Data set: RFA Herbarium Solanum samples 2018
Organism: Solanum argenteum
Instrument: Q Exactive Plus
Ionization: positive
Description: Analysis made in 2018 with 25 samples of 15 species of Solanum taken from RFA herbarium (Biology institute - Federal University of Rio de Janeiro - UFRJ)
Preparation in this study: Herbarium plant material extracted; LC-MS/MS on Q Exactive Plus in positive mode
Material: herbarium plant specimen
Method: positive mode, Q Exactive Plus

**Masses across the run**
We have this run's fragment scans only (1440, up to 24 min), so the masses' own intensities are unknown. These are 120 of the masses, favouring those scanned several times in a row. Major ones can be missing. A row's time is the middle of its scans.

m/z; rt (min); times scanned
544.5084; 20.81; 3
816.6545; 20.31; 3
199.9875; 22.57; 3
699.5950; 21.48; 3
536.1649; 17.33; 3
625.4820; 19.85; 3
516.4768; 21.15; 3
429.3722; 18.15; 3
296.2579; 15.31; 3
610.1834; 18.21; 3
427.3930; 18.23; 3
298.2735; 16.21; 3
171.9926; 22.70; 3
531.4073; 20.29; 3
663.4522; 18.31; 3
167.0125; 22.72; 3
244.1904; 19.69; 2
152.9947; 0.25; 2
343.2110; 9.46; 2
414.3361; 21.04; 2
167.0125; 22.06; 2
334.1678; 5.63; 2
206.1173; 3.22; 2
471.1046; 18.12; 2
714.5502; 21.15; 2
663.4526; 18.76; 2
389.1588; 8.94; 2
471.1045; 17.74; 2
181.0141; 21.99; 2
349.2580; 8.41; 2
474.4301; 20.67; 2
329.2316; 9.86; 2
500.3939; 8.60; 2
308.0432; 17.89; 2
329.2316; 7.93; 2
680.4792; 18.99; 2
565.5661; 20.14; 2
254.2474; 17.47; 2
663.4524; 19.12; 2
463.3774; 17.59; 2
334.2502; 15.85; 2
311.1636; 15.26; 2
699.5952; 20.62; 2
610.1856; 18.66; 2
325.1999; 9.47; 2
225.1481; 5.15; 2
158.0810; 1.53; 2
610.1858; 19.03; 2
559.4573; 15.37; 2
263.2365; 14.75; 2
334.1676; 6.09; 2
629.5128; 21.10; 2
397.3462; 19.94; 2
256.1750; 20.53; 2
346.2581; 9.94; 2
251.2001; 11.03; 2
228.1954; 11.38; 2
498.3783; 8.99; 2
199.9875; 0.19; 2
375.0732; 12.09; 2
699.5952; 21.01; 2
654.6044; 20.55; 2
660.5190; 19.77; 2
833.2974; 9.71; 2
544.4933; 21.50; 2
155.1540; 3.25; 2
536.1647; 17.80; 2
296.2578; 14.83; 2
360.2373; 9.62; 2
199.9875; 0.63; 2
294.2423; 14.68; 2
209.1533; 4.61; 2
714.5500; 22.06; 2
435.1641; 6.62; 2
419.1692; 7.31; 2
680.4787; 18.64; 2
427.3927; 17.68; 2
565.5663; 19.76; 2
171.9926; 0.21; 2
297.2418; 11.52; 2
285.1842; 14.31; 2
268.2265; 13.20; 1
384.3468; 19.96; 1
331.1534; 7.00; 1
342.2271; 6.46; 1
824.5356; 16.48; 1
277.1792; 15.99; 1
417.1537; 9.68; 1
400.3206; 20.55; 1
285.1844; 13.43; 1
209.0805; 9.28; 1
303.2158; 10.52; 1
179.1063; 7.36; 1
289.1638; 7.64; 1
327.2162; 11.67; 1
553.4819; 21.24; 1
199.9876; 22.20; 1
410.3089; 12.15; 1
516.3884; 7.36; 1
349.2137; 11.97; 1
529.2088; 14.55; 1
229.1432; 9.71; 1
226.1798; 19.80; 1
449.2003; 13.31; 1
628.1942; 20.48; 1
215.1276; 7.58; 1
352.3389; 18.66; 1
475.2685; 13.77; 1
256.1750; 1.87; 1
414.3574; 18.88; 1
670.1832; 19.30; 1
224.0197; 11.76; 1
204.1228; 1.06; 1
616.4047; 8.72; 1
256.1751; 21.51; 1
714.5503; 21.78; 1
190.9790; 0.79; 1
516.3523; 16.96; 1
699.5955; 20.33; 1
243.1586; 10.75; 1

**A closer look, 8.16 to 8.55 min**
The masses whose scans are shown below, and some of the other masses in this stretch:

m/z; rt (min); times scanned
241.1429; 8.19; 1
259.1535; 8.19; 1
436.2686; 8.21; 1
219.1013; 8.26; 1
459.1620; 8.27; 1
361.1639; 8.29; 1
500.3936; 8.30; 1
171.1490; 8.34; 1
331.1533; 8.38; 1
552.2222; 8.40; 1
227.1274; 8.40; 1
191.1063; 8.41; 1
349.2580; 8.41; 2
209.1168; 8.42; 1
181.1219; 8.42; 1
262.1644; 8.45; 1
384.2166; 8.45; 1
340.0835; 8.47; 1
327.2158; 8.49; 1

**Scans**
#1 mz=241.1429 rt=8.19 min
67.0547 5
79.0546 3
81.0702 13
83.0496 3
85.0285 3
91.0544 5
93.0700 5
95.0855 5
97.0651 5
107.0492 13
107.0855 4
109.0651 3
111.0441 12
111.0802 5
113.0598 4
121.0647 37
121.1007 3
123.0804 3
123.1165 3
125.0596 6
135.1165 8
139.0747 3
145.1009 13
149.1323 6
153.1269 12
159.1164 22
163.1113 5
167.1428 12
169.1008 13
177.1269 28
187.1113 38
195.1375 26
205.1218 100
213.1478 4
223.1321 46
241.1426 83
Ion formula C13H21O4+; adduct and structure open.
Annotated peaks: 67.0547: C5H7+; 81.0702: C6H9+; 91.0544: C7H7+; 93.0700: C7H9+; 95.0855: C7H11+; 97.0651: C6H9O+; 107.0492: C7H7O+; 107.0855: C8H11+; 111.0441: C6H7O2+; 111.0802: C7H11O+; 121.0647: C8H9O+; 125.0596: C7H9O2+; 135.1165: C10H15+; 145.1009: C11H13+; 149.1323: C11H17+ loss of C2H4O4; 153.1269: C10H17O+ loss of C3H4O3; 159.1164: C12H15+; 163.1113: C11H15O+ loss of C2H6O3; 167.1428: C11H19O+ loss of C2H2O3; 169.1008: C13H13+; 177.1269: C12H17O+ loss of CH2O2 + H2O; 187.1113: C13H15O+ loss of 3 H2O; 195.1375: C12H19O2+ loss of CH2O2; 205.1218: C13H17O2+ loss of 2 H2O; 223.1321: C13H19O3+ loss of H2O; 241.1426: C13H21O4+ precursor

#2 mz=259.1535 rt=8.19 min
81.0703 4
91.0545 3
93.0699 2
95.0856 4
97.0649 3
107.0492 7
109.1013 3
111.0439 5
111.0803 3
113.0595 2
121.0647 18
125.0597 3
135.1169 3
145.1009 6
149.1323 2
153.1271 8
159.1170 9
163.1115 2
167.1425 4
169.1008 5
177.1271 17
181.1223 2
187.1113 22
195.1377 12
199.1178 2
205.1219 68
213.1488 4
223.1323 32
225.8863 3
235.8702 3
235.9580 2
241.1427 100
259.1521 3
Ion C13H23O5+, likely [M+H]+ of C13H22O5; structure open.
Chance of each structure for C13H22O5 [M+H]+: O=C(O)CCCCCCCCC(=O)CCC(=O)O (in silico), p=0.12; 7-oxotridecanedioic acid, O=C(O)CCCCCC(=O)CCCCCC(=O)O, p=0.04; not listed, p=0.84
Annotated peaks: 107.0492: C7H7O+; 111.0439: C6H7O2+; 121.0647: C8H9O+; 145.1009: C11H13+; 153.1271: C10H17O+; 159.1170: C12H15+; 167.1425: C11H19O+ loss of C2H4O4; 169.1008: C13H13+; 177.1271: C12H17O+; 187.1113: C13H15O+; 195.1377: C12H19O2+ loss of CH2O2 + H2O; 205.1219: C13H17O2+ loss of 3 H2O; 223.1323: C13H19O3+ loss of 2 H2O; 241.1427: C13H21O4+ loss of H2O; 259.1521: C13H23O5+ precursor

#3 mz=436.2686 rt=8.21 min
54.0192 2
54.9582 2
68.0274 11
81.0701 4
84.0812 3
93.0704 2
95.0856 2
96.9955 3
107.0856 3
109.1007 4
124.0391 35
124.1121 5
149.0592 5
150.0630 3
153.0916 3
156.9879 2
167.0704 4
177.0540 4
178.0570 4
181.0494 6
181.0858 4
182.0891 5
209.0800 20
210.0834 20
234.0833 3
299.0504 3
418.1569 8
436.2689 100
Tentative composition C24H38NO6+.
Annotated peaks: 81.0701: C6H9+; 84.0812: C5H10N+; 93.0704: C7H9+; 95.0856: C7H11+; 107.0856: C8H11+; 109.1007: C8H13+; 124.0391: C6H6NO2+; 124.1121: C8H14N+; 149.0592: C9H9O2+; 153.0916: C9H13O2+; 167.0704: C9H11O3+; 177.0540: C10H9O3+; 181.0494: C9H9O4+; 181.0858: C10H13O3+; 209.0800: C11H13O4+; 436.2689: C24H38NO6+ precursor

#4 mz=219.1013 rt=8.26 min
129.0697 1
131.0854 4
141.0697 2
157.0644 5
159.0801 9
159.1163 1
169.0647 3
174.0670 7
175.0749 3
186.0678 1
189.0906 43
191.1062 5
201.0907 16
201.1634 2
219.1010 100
Ion formula C13H15O3+; adduct and structure open.
Annotated peaks: 131.0854: C10H11+ loss of C3H4O3; 141.0697: C11H9+ loss of C2H6O3; 157.0644: C11H9O+ loss of C2H6O2; 159.0801: C11H11O+ loss of C2H4O2; 169.0647: C12H9O+; 174.0670: C11H10O2+•; 175.0749: C11H11O2+ loss of C2H4O; 189.0906: C12H13O2+ loss of CH2O; 191.1062: C12H15O2+ loss of CO; 201.0907: C13H13O2+ loss of H2O; 219.1010: C13H15O3+ precursor

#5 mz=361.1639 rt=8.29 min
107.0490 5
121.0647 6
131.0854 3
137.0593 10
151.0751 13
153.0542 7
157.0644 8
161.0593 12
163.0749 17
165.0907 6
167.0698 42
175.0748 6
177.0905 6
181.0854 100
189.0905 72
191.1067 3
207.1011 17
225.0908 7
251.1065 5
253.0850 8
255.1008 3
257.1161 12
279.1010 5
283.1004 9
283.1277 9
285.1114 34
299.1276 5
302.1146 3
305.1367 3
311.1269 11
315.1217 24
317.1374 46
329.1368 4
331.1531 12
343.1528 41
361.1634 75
Ion formula C20H25O6+; adduct and structure open.
Annotated peaks: 107.0490: C7H7O+; 121.0647: C8H9O+; 137.0593: C8H9O2+; 151.0751: C9H11O2+; 153.0542: C8H9O3+; 157.0644: C11H9O+; 161.0593: C10H9O2+; 163.0749: C10H11O2+; 165.0907: C10H13O2+; 167.0698: C9H11O3+; 175.0748: C11H11O2+; 177.0905: C11H13O2+; 181.0854: C10H13O3+; 189.0905: C12H13O2+; 207.1011: C12H15O3+; 225.0908: C15H13O2+; 251.1065: C17H15O2+; 257.1161: C16H17O3+; 279.1010: C18H15O3+; 285.1114: C17H17O4+ loss of C3H8O2; 299.1276: C18H19O4+ loss of C2H6O2; 311.1269: C19H19O4+; 315.1217: C18H19O5+ loss of C2H6O; 317.1374: C18H21O5+ loss of C2H4O; 331.1531: C19H23O5+ loss of CH2O; 343.1528: C20H23O5+ loss of H2O; 361.1634: C20H25O6+ precursor

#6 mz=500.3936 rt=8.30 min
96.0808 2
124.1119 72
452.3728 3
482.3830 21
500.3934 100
C28H54NO6+ fits the precursor's mass; [M+H]+ of C28H53NO6. Structure not assigned.
Annotated peaks: 124.1119: C8H14N+; 482.3830: C28H52NO5+ loss of H2O; 500.3934: C28H54NO6+ precursor

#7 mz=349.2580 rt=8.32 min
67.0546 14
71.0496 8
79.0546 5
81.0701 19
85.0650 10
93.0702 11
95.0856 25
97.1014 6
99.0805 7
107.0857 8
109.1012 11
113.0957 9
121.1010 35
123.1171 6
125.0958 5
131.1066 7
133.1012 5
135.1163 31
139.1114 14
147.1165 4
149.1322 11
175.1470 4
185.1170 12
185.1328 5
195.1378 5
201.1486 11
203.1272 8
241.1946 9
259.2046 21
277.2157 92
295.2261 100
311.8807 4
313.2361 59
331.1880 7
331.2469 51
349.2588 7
Ion C18H37O6+, likely [M+H]+ of C18H36O6; structure open.
Annotated peaks: 67.0546: C5H7+; 71.0496: C4H7O+; 79.0546: C6H7+; 81.0701: C6H9+; 85.0650: C5H9O+; 93.0702: C7H9+; 95.0856: C7H11+; 97.1014: C7H13+; 99.0805: C6H11O+; 107.0857: C8H11+; 109.1012: C8H13+; 113.0957: C7H13O+; 121.1010: C9H13+; 123.1171: C9H15+; 125.0958: C8H13O+; 131.1066: C7H15O2+; 133.1012: C10H13+; 135.1163: C10H15+; 139.1114: C9H15O+; 147.1165: C11H15+; 149.1322: C11H17+; 175.1470: C13H19+; 185.1170: C10H17O3+; 185.1328: C14H17+; 201.1486: C11H21O3+; 203.1272: C10H19O4+; 259.2046: C18H27O+; 277.2157: C18H29O2+; 295.2261: C18H31O3+ loss of 3 H2O; 313.2361: C18H33O4+ loss of 2 H2O; 331.2469: C18H35O5+ loss of H2O; 349.2588: C18H37O6+ precursor

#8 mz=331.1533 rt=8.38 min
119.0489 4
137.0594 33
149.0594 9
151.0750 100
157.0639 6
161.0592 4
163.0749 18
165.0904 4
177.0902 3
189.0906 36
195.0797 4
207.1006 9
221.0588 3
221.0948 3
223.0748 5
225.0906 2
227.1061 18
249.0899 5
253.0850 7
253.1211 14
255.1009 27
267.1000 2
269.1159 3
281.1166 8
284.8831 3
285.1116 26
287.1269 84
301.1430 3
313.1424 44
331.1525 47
Ion formula C19H23O5+; adduct and structure open.
Chance of each structure for C19H22O5 [M+H]+: Tetrahydrosappanone A Trimethyl Ether, COc1ccc2c(c1)OCC(Cc1ccc(OC)c(OC)c1)C2O, p=0.08; COc1cc(C2Cc3cc(CCCO)cc(OC)c3O2)ccc1O (in silico), p=0.07; Fragransol B, COc1cc(C2Oc3c(OC)cc(CCO)cc3C2C)ccc1O, p=0.04; not listed, p=0.81
Annotated peaks: 137.0594: C8H9O2+; 149.0594: C9H9O2+; 151.0750: C9H11O2+; 157.0639: C11H9O+; 161.0592: C10H9O2+; 163.0749: C10H11O2+; 189.0906: C12H13O2+; 207.1006: C12H15O3+; 227.1061: C15H15O2+; 249.0899: C17H13O2+; 253.0850: C16H13O3+; 253.1211: C17H17O2+ loss of C2H6O3; 255.1009: C16H15O3+ loss of C3H8O2; 281.1166: C18H17O3+; 285.1116: C17H17O4+ loss of C2H6O; 287.1269: C17H19O4+ loss of C2H4O; 313.1424: C19H21O4+ loss of H2O; 331.1525: C19H23O5+ precursor

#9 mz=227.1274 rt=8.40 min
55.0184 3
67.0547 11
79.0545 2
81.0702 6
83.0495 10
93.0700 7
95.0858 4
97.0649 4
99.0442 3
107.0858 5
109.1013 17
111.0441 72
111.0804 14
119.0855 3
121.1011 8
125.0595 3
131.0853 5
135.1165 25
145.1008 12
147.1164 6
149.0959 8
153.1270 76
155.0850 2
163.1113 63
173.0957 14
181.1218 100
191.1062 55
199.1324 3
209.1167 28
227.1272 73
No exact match. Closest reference: Sebacic acid, O=C(O)CCCCCCCCC(=O)O ([M+H-H2O]+ 185.1172), shifted by +42.0106 (+C2H2O). That gives C12H19O4+. The scaffold is a hypothesis.
Annotated peaks: 67.0547: C5H7+; 79.0545: C6H7+; 81.0702: C6H9+; 83.0495: C5H7O+; 93.0700: C7H9+; 95.0858: C7H11+; 97.0649: C6H9O+; 107.0858: C8H11+; 111.0804: C7H11O+; 119.0855: C9H11+; 121.1011: C9H13+; 125.0595: C7H9O2+; 131.0853: C10H11+; 149.0959: C10H13O+ loss of C2H6O3; 153.1270: C10H17O+ loss of C2H2O3; 163.1113: C11H15O+ loss of CH2O2 + H2O; 173.0957: C12H13O+ loss of 3 H2O; 181.1218: C11H17O2+ loss of CH2O2; 191.1062: C12H15O2+ loss of 2 H2O; 199.1324: C11H19O3+ loss of CO; 209.1167: C12H17O3+ loss of H2O; 227.1272: C12H19O4+ precursor

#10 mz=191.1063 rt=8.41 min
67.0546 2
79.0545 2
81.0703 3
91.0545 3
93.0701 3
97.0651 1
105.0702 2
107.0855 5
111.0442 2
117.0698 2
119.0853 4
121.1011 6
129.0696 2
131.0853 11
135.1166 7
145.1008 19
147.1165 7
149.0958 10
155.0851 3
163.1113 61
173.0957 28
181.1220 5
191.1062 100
Ion formula C12H15O2+; adduct and structure open.
Annotated peaks: 81.0703: C6H9+; 91.0545: C7H7+; 93.0701: C7H9+ loss of C5H6O2; 107.0855: C8H11+ loss of C4H4O2; 119.0853: C9H11+ loss of C3H4O2; 121.1011: C9H13+ loss of C3H2O2; 129.0696: C10H9+ loss of C2H6O2; 131.0853: C10H11+ loss of C2H4O2; 135.1166: C10H15+ loss of C2O2; 145.1008: C11H13+ loss of CH2O2; 147.1165: C11H15+ loss of CO2; 149.0958: C10H13O+ loss of C2H2O; 155.0851: C12H11+ loss of 2 H2O; 163.1113: C11H15O+ loss of CO; 173.0957: C12H13O+ loss of H2O; 191.1062: C12H15O2+ precursor

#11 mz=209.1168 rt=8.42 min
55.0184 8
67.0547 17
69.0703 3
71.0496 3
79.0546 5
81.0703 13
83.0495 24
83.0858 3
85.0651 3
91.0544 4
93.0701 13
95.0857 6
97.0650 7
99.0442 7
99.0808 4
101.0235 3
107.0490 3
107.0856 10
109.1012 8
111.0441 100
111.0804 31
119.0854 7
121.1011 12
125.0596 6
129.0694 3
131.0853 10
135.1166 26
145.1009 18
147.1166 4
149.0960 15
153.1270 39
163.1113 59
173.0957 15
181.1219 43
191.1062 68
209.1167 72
Ion formula C12H17O3+; adduct and structure open.
Annotated peaks: 55.0184: C3H3O+; 67.0547: C5H7+; 79.0546: C6H7+; 81.0703: C6H9+; 83.0495: C5H7O+; 93.0701: C7H9+; 95.0857: C7H11+; 97.0650: C6H9O+; 99.0442: C5H7O2+; 107.0856: C8H11+; 109.1012: C8H13+; 111.0441: C6H7O2+ loss of C6H10O; 111.0804: C7H11O+ loss of C5H6O2; 119.0854: C9H11+ loss of C3H6O3; 121.1011: C9H13+ loss of C3H4O3; 125.0596: C7H9O2+ loss of C5H8O; 131.0853: C10H11+ loss of C2H6O3; 135.1166: C10H15+ loss of C2H2O3; 145.1009: C11H13+ loss of CH2O2 + H2O; 147.1166: C11H15+ loss of CH2O3; 149.0960: C10H13O+ loss of C2H4O2; 153.1270: C10H17O+ loss of C2O2; 163.1113: C11H15O+ loss of CH2O2; 173.0957: C12H13O+ loss of 2 H2O; 181.1219: C11H17O2+ loss of CO; 191.1062: C12H15O2+ loss of H2O; 209.1167: C12H17O3+ precursor

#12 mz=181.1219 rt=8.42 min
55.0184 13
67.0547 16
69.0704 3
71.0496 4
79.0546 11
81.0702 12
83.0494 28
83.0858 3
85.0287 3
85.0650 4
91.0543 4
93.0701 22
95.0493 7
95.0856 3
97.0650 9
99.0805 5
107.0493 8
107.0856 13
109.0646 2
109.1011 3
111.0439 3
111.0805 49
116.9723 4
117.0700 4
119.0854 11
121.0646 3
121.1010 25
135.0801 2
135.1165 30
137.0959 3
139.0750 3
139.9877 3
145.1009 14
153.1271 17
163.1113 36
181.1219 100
Ion formula C11H17O2+; adduct and structure open.
Annotated peaks: 55.0184: C3H3O+; 67.0547: C5H7+; 69.0704: C5H9+; 71.0496: C4H7O+; 79.0546: C6H7+; 81.0702: C6H9+; 83.0494: C5H7O+ loss of C6H10O; 83.0858: C6H11+ loss of C5H6O2; 85.0287: C4H5O2+ loss of C7H12; 85.0650: C5H9O+ loss of C6H8O; 91.0543: C7H7+ loss of C4H10O2; 93.0701: C7H9+ loss of C4H8O2; 95.0493: C6H7O+ loss of C5H10O; 95.0856: C7H11+ loss of C4H6O2; 97.0650: C6H9O+ loss of C5H8O; 99.0805: C6H11O+ loss of C5H6O; 107.0493: C7H7O+ loss of C4H10O; 107.0856: C8H11+ loss of C3H6O2; 109.0646: C7H9O+ loss of C4H8O; 109.1011: C8H13+ loss of C3H4O2; 111.0439: C6H7O2+ loss of C5H10; 111.0805: C7H11O+ loss of C4H6O; 117.0700: C9H9+; 119.0854: C9H11+ loss of C2H6O2; 121.0646: C8H9O+ loss of C3H8O; 121.1010: C9H13+ loss of C2H4O2; 135.1165: C10H15+ loss of CH2O2; 137.0959: C9H13O+ loss of C2H4O; 139.0750: C8H11O2+ loss of C3H6; 145.1009: C11H13+ loss of 2 H2O; 153.1271: C10H17O+ loss of CO; 163.1113: C11H15O+ loss of H2O; 181.1219: C11H17O2+ precursor

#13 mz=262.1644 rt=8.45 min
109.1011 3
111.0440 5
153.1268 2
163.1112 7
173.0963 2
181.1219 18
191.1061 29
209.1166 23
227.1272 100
Ion formula C12H24NO5+; adduct and structure open.
Annotated peaks: 111.0440: C6H7O2+; 163.1112: C11H15O+; 181.1219: C11H17O2+; 191.1061: C12H15O2+; 209.1166: C12H17O3+ loss of 2 H2O + NH3; 227.1272: C12H19O4+ loss of H2O + NH3

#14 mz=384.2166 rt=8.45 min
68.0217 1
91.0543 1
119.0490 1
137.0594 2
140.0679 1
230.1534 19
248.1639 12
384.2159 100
Formula C23H29NO4 ([M+H]+), rings plus double bonds: 10. No structure assigned.
Annotated peaks: 119.0490: C8H7O+; 137.0594: C8H9O2+; 230.1534: C15H20NO+; 248.1639: C15H22NO2+; 384.2159: C23H30NO4+ precursor

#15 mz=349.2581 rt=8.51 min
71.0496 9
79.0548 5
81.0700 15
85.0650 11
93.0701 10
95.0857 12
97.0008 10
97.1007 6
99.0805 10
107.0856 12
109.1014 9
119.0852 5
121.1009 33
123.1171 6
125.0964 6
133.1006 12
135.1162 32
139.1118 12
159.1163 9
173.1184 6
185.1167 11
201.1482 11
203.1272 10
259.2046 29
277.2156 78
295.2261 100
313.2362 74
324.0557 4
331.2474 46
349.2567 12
Ion C18H37O6+, likely [M+H]+ of C18H36O6; structure open.
Annotated peaks: 71.0496: C4H7O+; 79.0548: C6H7+; 81.0700: C6H9+; 85.0650: C5H9O+; 93.0701: C7H9+; 95.0857: C7H11+; 97.1007: C7H13+; 99.0805: C6H11O+; 107.0856: C8H11+; 109.1014: C8H13+; 119.0852: C9H11+; 121.1009: C9H13+; 123.1171: C9H15+; 125.0964: C8H13O+; 133.1006: C10H13+; 135.1162: C10H15+; 139.1118: C9H15O+; 159.1163: C12H15+; 185.1167: C10H17O3+; 201.1482: C11H21O3+; 203.1272: C10H19O4+; 259.2046: C18H27O+; 277.2156: C18H29O2+; 295.2261: C18H31O3+ loss of 3 H2O; 313.2362: C18H33O4+ loss of 2 H2O; 331.2474: C18H35O5+ loss of H2O; 349.2567: C18H37O6+ precursor

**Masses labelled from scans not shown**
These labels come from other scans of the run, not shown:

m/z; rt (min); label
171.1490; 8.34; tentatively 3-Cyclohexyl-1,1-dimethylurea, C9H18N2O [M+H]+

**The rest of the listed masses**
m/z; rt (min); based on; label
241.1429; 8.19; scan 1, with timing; probably [M+H-H2O]+ of the molecule that gives 259.1535 (C13H22O5)
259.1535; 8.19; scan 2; probably C13H22O5 [M+H]+
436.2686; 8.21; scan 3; tentatively C24H38NO6+
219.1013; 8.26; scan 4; C13H15O3+
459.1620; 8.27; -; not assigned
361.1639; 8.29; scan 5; C20H25O6+
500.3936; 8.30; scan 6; probably C28H53NO6 [M+H]+
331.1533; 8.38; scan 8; C19H23O5+
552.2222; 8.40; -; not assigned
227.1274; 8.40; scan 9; C12H19O4+
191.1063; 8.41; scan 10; C12H15O2+
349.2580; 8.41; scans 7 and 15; probably C18H36O6 [M+H]+
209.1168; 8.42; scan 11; C12H17O3+
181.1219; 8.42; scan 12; C11H17O2+
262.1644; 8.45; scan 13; C12H24NO5+
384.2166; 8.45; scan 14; probably C23H29NO4 [M+H]+
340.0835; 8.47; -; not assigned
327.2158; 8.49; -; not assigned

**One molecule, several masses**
- At 8.19 min, 2 masses probably come from one molecule, C13H22O5: 259.1535 [M+H]+ and 241.1429 [M+H-H2O]+.